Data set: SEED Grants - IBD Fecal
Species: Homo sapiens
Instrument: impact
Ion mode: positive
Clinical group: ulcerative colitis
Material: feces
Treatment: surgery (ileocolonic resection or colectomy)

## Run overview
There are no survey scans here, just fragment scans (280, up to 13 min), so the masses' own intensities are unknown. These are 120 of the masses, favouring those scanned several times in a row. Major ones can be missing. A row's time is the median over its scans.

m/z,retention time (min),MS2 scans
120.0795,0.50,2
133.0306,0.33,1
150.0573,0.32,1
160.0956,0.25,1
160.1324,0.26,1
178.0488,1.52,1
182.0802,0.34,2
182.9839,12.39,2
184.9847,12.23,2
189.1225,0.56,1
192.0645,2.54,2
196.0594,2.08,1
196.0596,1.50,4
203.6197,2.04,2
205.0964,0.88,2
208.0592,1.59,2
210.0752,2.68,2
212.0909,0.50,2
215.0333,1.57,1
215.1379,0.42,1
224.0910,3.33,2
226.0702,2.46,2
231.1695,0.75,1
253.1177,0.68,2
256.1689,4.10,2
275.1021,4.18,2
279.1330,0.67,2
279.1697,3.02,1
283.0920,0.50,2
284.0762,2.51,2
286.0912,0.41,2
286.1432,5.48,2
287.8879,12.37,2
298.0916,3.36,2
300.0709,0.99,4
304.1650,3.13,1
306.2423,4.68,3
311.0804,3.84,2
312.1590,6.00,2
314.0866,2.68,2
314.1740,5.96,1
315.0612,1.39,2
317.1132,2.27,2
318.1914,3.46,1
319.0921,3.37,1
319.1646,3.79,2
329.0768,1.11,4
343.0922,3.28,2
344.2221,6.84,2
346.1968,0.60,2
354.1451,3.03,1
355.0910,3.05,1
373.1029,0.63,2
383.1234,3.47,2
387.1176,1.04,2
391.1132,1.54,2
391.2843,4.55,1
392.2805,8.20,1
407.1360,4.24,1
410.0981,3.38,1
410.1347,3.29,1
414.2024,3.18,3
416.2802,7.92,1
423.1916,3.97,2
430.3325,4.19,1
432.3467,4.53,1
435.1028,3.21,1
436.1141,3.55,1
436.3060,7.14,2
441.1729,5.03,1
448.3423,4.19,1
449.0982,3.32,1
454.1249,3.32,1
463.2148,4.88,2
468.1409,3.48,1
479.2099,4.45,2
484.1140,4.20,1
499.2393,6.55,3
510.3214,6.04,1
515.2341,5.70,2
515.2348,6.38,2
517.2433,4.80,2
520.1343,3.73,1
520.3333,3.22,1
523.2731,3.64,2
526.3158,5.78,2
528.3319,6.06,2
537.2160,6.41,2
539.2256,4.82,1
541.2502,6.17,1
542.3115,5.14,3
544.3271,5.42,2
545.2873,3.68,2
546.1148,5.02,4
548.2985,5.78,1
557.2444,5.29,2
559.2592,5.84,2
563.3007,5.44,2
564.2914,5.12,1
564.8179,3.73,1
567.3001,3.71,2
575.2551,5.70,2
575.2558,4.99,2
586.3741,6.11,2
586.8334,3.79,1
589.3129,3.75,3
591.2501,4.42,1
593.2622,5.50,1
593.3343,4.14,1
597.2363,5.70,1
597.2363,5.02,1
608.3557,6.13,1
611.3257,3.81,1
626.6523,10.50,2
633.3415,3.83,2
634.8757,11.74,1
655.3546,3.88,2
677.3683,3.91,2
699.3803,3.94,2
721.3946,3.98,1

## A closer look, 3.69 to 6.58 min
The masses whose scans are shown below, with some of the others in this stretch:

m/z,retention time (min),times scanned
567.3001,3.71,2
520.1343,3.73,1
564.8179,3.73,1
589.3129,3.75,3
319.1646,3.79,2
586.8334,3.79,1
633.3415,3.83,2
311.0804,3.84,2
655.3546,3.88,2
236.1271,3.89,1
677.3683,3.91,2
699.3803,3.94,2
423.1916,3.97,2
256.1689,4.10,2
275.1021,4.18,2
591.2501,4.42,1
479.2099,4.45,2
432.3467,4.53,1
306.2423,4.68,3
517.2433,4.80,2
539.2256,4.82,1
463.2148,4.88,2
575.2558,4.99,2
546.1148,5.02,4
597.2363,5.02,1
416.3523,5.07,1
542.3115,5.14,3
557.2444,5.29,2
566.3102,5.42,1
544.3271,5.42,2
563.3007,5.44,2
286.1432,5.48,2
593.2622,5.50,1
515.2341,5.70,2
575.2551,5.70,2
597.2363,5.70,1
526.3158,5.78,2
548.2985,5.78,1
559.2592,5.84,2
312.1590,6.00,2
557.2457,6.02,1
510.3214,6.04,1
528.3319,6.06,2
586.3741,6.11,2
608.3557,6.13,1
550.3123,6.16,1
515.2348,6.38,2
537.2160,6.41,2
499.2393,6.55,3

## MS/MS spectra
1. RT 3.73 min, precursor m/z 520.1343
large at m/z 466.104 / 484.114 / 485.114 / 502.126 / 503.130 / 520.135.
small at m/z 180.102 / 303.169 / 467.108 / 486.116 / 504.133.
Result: Neutral losses: 2 H2O to 484.114. Ranked ion formulas (unconfirmed): C26H22N3O9+, score 0.20. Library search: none.

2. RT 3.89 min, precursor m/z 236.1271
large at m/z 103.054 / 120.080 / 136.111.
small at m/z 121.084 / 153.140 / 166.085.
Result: Tentatively Phe-C4:0, CCCC(=O)NC(Cc1ccccc1)C(=O)O (C13H17NO3, [M+H]+).
Ranked candidates for C13H17NO3 [M+H]+: Phe-C4:0, CCCC(=O)NC(Cc1ccccc1)C(=O)O, p=0.57; 2-(2-methylpropanoylamino)-3-phenylpropanoic acid, CC(C)C(=O)NC(Cc1ccccc1)C(=O)O, p=0.06; none of these, p=0.37
Peaks: 103.054: C8H7+; 120.080: C8H10N+; 136.111: C9H14N+; 166.085: C9H12NO2+ (C4H6O lost)

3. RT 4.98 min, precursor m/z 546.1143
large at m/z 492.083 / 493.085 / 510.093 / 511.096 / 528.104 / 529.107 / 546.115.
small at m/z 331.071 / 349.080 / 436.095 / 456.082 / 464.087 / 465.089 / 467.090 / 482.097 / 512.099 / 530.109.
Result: Ion C27H20N3O10+, likely [M+H]+ of C27H19N3O10; structure open.
Ranked candidates for C27H19N3O10 [M+H]+: O=C(O)c1cc(N=C2C=C(Nc3ccc(O)c(C(=O)O)c3)C(=Nc3ccc(O)c(C(=O)O)c3)C=C2O)ccc1O, p=0.17; none of these, p=0.83
Peaks: 464.087: C26H14N3O6+; 492.083: C27H14N3O7+ (3 H2O lost); 510.093: C27H16N3O8+ (2 H2O lost); 528.104: C27H18N3O9+ (H2O lost); 546.115: precursor

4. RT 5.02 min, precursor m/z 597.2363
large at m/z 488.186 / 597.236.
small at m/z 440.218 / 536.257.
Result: [M+Na]+ of C33H35FN2O6, probably para-Hydroxyatorvastatin, CC(C)c1c(C(=O)Nc2ccc(O)cc2)c(-c2ccccc2)c(-c2ccc(F)cc2)n1CCC(O)CC(O)CC(=O)O. Another ion of the same compound would help confirm this.

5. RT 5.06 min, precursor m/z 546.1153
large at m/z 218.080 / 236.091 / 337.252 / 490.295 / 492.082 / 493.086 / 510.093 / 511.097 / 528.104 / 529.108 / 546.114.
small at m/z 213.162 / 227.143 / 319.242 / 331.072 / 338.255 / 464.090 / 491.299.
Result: Ion C27H20N3O10+, likely [M+H]+ of C27H19N3O10; structure open.
Ranked candidates for C27H19N3O10 [M+H]+: O=C(O)c1cc(N=C2C=C(Nc3ccc(O)c(C(=O)O)c3)C(=Nc3ccc(O)c(C(=O)O)c3)C=C2O)ccc1O, p=0.16; none of these, p=0.84
Peaks: 218.080: C12H12NO3+; 464.090: C24H18NO9+ (C3H2N2O lost); 492.082: C27H14N3O7+ (3 H2O lost); 510.093: C27H16N3O8+ (2 H2O lost); 528.104: C27H18N3O9+ (H2O lost); 546.114: precursor

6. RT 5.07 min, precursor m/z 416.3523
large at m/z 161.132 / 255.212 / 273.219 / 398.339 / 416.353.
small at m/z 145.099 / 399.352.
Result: [M+H]+ of C27H45NO2, probably Tomatidine, CC1CCC2(NC1)OC1CC3C4CCC5CC(O)CCC5(C)C4CCC3(C)C1C2C.
Ranked candidates for C27H45NO2 [M+H]+: Tomatidine, CC1CCC2(NC1)OC1CC3C4CCC5CC(O)CCC5(C)C4CCC3(C)C1C2C, p=0.86; none of these, p=0.14
Peaks: 161.132: C12H17+; 273.219: C19H29O+; 398.339: C27H44NO+ (H2O lost); 416.353: precursor

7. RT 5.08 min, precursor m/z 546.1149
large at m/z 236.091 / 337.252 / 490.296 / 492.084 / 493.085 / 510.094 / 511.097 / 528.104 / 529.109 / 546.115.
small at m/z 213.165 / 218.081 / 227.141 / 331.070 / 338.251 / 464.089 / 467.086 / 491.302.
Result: Ion C27H20N3O10+, likely [M+H]+ of C27H19N3O10; structure open.
Ranked candidates for C27H19N3O10 [M+H]+: O=C(O)c1cc(N=C2C=C(Nc3ccc(O)c(C(=O)O)c3)C(=Nc3ccc(O)c(C(=O)O)c3)C=C2O)ccc1O, p=0.16; none of these, p=0.84
Peaks: 218.081: C12H12NO3+; 467.086: C26H15N2O7+ (CH5NO3 lost); 510.094: C27H16N3O8+ (2 H2O lost); 528.104: C27H18N3O9+ (H2O lost); 546.115: precursor

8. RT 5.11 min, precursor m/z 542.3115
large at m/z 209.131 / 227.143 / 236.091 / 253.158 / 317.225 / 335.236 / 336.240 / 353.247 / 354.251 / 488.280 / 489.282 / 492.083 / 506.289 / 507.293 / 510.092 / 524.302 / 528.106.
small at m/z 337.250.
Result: Ion formula probably C31H44NO7+. Likely class: Steroids and steroid derivatives.
Ranked candidates for C31H43NO7 [M+H]+: Cc1ccc(OC(=O)CCC(C)C2CCC3C4C(=O)CC5CC(O)CCC5(C)C4CC(O)C23C)c([N+](=O)[O-])c1 (in silico), p=0.07; CC(CCC(=O)Nc1ccc(O)c(C(=O)O)c1)C1CCC2C3C(=O)CC4CC(O)CCC4(C)C3CC(O)C12C (in silico), p=0.03; none of these, p=0.90
Peaks: 209.131: C16H17+; 227.143: C16H19O+; 236.091: C12H14NO4+; 253.158: C18H21O+; 317.225: C24H29+; 335.236: C24H31O+; 337.250: C24H33O+; 353.247: C24H33O2+; 488.280: C31H38NO4+ (3 H2O lost); 506.289: C31H40NO5+ (2 H2O lost); 524.302: C31H42NO6+ (H2O lost)

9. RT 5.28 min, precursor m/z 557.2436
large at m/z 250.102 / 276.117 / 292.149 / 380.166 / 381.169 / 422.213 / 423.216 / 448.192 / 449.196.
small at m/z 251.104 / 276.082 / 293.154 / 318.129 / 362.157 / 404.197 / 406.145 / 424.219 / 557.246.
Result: [M+H]+ of C33H33FN2O5; a weak lead is O-Hydroxyatorvastatin lactone, CC(C)c1c(C(=O)Nc2ccccc2O)c(-c2ccccc2)c(-c2ccc(F)cc2)n1CCC1CC(O)CC(=O)O1 or something close to it. Likely class: Pyrroles.
Ranked candidates for C33H33FN2O5 [M+H]+: O-Hydroxyatorvastatin lactone, CC(C)c1c(C(=O)Nc2ccccc2O)c(-c2ccccc2)c(-c2ccc(F)cc2)n1CCC1CC(O)CC(=O)O1, p=0.16; P-Hydroxyatorvastatin lactone, CC(C)c1c(C(=O)Nc2ccc(O)cc2)c(-c2ccccc2)c(-c2ccc(F)cc2)n1CCC1CC(O)CC(=O)O1, p=0.09; none of these, p=0.75
Peaks: 250.102: C17H13FN+; 276.117: C19H15FN+; 292.149: C20H19FN+; 557.246: precursor

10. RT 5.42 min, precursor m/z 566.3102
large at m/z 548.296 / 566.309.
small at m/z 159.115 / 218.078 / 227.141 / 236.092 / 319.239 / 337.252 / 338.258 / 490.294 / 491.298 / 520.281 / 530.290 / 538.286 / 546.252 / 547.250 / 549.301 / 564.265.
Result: Ion C31H45NNaO7+, likely [M+Na]+ of C31H45NO7; structure open.
Ranked candidates for C31H45NO7 [M+Na]+: CC(CCC(=O)Nc1ccc(O)c(C(=O)O)c1)C1CCC2C3C(O)CC4CC(O)CCC4(C)C3CC(O)C12C (in silico), p=0.17; none of these, p=0.83
Peaks: 236.092: C12H14NO4+; 337.252: C24H33O+; 548.296: C31H43NNaO6+ (H2O lost); 566.309: precursor

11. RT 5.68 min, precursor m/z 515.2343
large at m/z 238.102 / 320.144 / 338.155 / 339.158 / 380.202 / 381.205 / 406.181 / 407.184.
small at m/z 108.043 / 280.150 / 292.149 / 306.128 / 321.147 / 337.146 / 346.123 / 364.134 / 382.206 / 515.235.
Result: Ion C31H32FN2O4+, likely [M+H]+ of C31H31FN2O4; structure open.
Ranked candidates for C31H31FN2O4 [M+H]+: CC(C)c1c(C(=O)Nc2ccc(O)cc2)c(-c2ccccc2)c(-c2ccc(F)cc2)n1CCCCC(=O)O (in silico), p=0.16; none of these, p=0.84
Peaks: 238.102: C16H13FN+; 346.123: C22H17FNO2+; 515.235: precursor

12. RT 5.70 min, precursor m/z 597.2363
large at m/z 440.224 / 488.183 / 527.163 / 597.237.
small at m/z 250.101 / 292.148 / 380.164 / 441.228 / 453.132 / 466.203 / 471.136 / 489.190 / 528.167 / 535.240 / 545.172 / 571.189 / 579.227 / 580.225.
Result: [M+Na]+ of C33H35FN2O6; probably ortho-Hydroxyatorvastatin, CC(C)c1c(C(=O)Nc2ccccc2O)c(-c2ccccc2)c(-c2ccc(F)cc2)n1CCC(O)CC(O)CC(=O)O or a near isomer.
Ranked candidates for C33H35FN2O6 [M+Na]+: ortho-Hydroxyatorvastatin, CC(C)c1c(C(=O)Nc2ccccc2O)c(-c2ccccc2)c(-c2ccc(F)cc2)n1CCC(O)CC(O)CC(=O)O, p=0.44; para-Hydroxyatorvastatin, CC(C)c1c(C(=O)Nc2ccc(O)cc2)c(-c2ccccc2)c(-c2ccc(F)cc2)n1CCC(O)CC(O)CC(=O)O, p=0.21; CC(C)c1c(C(=O)Nc2cccc(O)c2)c(-c2ccccc2)c(-c2ccc(F)cc2)n1CCC(O)CC(O)CC(=O)O, p=0.04; none of these, p=0.31
Peaks: 579.227: C33H33FN2NaO5+ (H2O lost); 597.237: precursor

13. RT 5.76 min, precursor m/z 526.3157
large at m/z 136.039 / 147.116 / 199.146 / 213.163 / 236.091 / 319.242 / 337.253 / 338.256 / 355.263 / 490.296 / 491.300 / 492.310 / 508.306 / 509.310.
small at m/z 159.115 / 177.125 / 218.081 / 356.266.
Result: Ion formula probably C31H44NO6+.
Ranked candidates for C31H43NO6 [M+H]+: CC(CCC(=O)Nc1ccc(O)c(C(=O)O)c1)C1CCC2C3C(O)CC4CC(=O)CCC4(C)C3CCC12C (in silico), p=0.17; none of these, p=0.83
Peaks: 136.039: C7H6NO2+; 147.116: C11H15+; 159.115: C12H15+; 177.125: C12H17O+; 199.146: C15H19+; 213.163: C16H21+; 218.081: C12H12NO3+; 236.091: C12H14NO4+; 319.242: C24H31+; 355.263: C24H35O2+; 490.296: C31H40NO4+ (2 H2O lost); 508.306: C31H42NO5+ (H2O lost)

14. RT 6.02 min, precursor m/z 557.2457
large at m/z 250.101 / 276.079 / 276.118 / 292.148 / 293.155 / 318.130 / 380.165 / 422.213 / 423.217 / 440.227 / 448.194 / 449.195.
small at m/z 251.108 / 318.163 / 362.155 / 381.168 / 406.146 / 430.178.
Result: [M+H]+ of C33H33FN2O5; a weak lead is O-Hydroxyatorvastatin lactone, CC(C)c1c(C(=O)Nc2ccccc2O)c(-c2ccccc2)c(-c2ccc(F)cc2)n1CCC1CC(O)CC(=O)O1 or something close to it.
Ranked candidates for C33H33FN2O5 [M+H]+: O-Hydroxyatorvastatin lactone, CC(C)c1c(C(=O)Nc2ccccc2O)c(-c2ccccc2)c(-c2ccc(F)cc2)n1CCC1CC(O)CC(=O)O1, p=0.14; P-Hydroxyatorvastatin lactone, CC(C)c1c(C(=O)Nc2ccc(O)cc2)c(-c2ccccc2)c(-c2ccc(F)cc2)n1CCC1CC(O)CC(=O)O1, p=0.09; none of these, p=0.77
Peaks: 250.101: C17H13FN+; 251.108: C14H16FO3+; 276.118: C19H15FN+; 292.148: C20H19FN+; 318.130: C17H20NO5+; 318.163: C22H21FN+

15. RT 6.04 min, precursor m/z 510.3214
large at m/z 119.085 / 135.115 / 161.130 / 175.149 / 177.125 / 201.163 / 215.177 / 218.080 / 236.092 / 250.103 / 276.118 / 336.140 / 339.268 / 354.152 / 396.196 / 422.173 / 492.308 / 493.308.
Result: The ion is C31H44NO5+.
Peaks: 119.085: C9H11+; 135.115: C10H15+; 161.130: C12H17+; 175.149: C13H19+; 177.125: C12H17O+; 201.163: C15H21+; 215.177: C16H23+; 218.080: C12H12NO3+; 236.092: C12H14NO4+; 339.268: C24H35O+; 492.308: C31H42NO4+ (H2O lost)

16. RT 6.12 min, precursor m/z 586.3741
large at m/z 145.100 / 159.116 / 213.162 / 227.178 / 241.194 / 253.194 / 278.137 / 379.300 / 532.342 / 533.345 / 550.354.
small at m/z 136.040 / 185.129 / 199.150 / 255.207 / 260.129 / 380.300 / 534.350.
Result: Neutral losses: 2 H2O to 550.354, 3 H2O to 532.342. Low-mass fragments fit 159.116 C12H15+. No formula scored well. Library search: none. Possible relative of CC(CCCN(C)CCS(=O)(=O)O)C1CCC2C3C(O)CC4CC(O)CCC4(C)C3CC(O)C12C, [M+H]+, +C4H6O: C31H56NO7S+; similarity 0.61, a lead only.

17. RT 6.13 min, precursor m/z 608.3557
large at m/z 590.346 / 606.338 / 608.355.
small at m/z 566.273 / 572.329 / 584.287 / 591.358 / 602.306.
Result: Ion formula probably C34H51NNaO7+. Another ion of the same compound would help confirm this.

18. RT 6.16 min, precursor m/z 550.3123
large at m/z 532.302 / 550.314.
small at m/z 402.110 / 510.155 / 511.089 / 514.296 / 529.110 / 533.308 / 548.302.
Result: Ion formula probably C31H45NNaO6+.

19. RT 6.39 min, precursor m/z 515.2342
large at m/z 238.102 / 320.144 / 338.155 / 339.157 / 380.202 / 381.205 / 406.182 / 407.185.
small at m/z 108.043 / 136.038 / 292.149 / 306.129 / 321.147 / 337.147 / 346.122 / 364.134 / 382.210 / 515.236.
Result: Ion C31H32FN2O4+, likely [M+H]+ of C31H31FN2O4; structure open.
Ranked candidates for C31H31FN2O4 [M+H]+: CC(C)c1c(C(=O)Nc2ccc(O)cc2)c(-c2ccccc2)c(-c2ccc(F)cc2)n1CCCCC(=O)O (in silico), p=0.16; none of these, p=0.84
Peaks: 238.102: C16H13FN+; 346.122: C22H17FNO2+; 515.236: precursor

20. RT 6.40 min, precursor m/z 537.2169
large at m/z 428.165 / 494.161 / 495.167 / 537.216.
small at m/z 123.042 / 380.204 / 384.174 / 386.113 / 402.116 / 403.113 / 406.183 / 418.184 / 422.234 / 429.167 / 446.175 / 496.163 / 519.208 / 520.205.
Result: Comes out with scan 19, and together they fit one molecule, C31H31FN2O4, as [M+H]+ there and [M+Na]+ here. That would make the ion C31H31FN2NaO4+.
Peaks: 403.113: C28H16FO2+; 495.167: C28H25FN2NaO4+ (C3H6 lost); 537.216: precursor

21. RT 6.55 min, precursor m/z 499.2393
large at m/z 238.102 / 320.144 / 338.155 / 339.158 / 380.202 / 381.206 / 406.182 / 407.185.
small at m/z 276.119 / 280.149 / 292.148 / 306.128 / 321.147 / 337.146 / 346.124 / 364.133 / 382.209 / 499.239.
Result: Tentatively CC(C)c1c(C(=O)Nc2ccccc2)c(-c2ccccc2)c(-c2ccc(F)cc2)n1CCCCC(=O)O (C31H31FN2O3, [M+H]+). This scan alone may not settle the call.
Ranked candidates for C31H31FN2O3 [M+H]+: CC(C)c1c(C(=O)Nc2ccccc2)c(-c2ccccc2)c(-c2ccc(F)cc2)n1CCCCC(=O)O, p=0.69; none of these, p=0.31
Peaks: 238.102: C16H13FN+; 338.155: C21H21FNO2+; 346.124: C22H17FNO2+; 380.202: C24H27FNO2+; 499.239: precursor

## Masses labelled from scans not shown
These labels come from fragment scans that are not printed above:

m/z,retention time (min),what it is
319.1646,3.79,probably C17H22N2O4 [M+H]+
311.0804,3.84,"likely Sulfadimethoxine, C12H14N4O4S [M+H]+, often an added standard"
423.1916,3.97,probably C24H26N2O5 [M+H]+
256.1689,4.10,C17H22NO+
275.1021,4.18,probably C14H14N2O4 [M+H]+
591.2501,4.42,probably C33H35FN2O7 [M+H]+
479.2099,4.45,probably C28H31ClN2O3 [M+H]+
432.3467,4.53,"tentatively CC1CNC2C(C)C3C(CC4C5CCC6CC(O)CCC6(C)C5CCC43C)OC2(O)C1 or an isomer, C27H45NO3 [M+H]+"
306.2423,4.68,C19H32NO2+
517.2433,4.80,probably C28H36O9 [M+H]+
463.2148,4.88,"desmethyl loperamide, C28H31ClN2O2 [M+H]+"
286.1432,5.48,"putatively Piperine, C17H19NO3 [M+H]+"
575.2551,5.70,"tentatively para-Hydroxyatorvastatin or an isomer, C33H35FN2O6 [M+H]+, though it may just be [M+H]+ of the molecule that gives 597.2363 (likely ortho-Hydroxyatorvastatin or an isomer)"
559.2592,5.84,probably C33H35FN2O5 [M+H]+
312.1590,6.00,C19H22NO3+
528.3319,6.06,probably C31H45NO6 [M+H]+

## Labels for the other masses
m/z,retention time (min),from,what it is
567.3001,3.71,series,"probably a PEG-type polymer or detergent, in a series 44.026 Da apart in neutral mass"
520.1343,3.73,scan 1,not assigned
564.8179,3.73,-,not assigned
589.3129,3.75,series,"probably a PEG-type polymer or detergent, in a series 44.026 Da apart in neutral mass"
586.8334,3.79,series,"probably a PEG-type polymer or detergent, in a series 44.026 Da apart in neutral mass"
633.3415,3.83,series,"probably a PEG-type polymer or detergent, in a series 44.026 Da apart in neutral mass"
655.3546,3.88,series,"probably a PEG-type polymer or detergent, in a series 44.026 Da apart in neutral mass"
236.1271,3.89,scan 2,"tentatively Phe-C4:0, C13H17NO3 [M+H]+"
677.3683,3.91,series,"probably a PEG-type polymer or detergent, in a series 44.026 Da apart in neutral mass"
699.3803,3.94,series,"probably a PEG-type polymer or detergent, in a series 44.026 Da apart in neutral mass"
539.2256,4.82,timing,probably [M+Na]+ of the molecule that gives 517.2433 (C28H36O9)
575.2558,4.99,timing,probably [M+H]+ of the molecule that gives 597.2363 (likely para-Hydroxyatorvastatin)
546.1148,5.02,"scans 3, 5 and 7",probably C27H19N3O10 [M+H]+
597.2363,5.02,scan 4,"likely para-Hydroxyatorvastatin, C33H35FN2O6 [M+Na]+"
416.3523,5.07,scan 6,"likely Tomatidine, C27H45NO2 [M+H]+"
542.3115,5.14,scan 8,tentatively C31H44NO7+
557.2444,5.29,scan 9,"tentatively O-Hydroxyatorvastatin lactone or an isomer, C33H33FN2O5 [M+H]+"
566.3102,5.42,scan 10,probably C31H45NO7 [M+Na]+
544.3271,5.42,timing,probably [M+H]+ of the molecule that gives 566.3102 (C31H45NO7)
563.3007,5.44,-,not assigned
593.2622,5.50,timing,probably [2M+Na]+ of the molecule that gives 286.1432 (putatively Piperine)
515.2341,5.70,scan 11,probably C31H31FN2O4 [M+H]+
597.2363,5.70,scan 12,"likely ortho-Hydroxyatorvastatin or an isomer, C33H35FN2O6 [M+Na]+"
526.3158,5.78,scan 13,tentatively C31H44NO6+
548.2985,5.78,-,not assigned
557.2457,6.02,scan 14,"tentatively O-Hydroxyatorvastatin lactone or an isomer, C33H33FN2O5 [M+H]+"
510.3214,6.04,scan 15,C31H44NO5+
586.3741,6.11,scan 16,not assigned
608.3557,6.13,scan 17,tentatively C34H51NNaO7+
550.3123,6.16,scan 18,tentatively C31H45NNaO6+
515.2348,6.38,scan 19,probably C31H31FN2O4 [M+H]+
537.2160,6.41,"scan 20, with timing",probably [M+Na]+ of the molecule that gives 515.2348 (C31H31FN2O4)
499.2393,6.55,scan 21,"tentatively CC(C)c1c(C(=O)Nc2ccccc2)c(-c2ccccc2)c(-c2ccc(F)cc2)n1CCCCC(=O)O, C31H31FN2O3 [M+H]+"

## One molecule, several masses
- At 4.80 min, 2 masses probably come from one molecule, C28H36O9: 517.2433 [M+H]+ and 539.2256 [M+Na]+.
- At 5.02 min, 2 masses probably come from one molecule, likely para-Hydroxyatorvastatin (C33H35FN2O6): 597.2363 [M+Na]+ and 575.2558 [M+H]+.
- At 5.42 min, 2 masses probably come from one molecule, C31H45NO7: 566.3102 [M+Na]+ and 544.3271 [M+H]+.
- At 5.48 min, 2 masses probably come from one molecule, putatively Piperine (C17H19NO3): 286.1432 [M+H]+ and 593.2622 [2M+Na]+.
- At 6.38 min, 2 masses probably come from one molecule, C31H31FN2O4: 515.2348 [M+H]+ and 537.2160 [M+Na]+.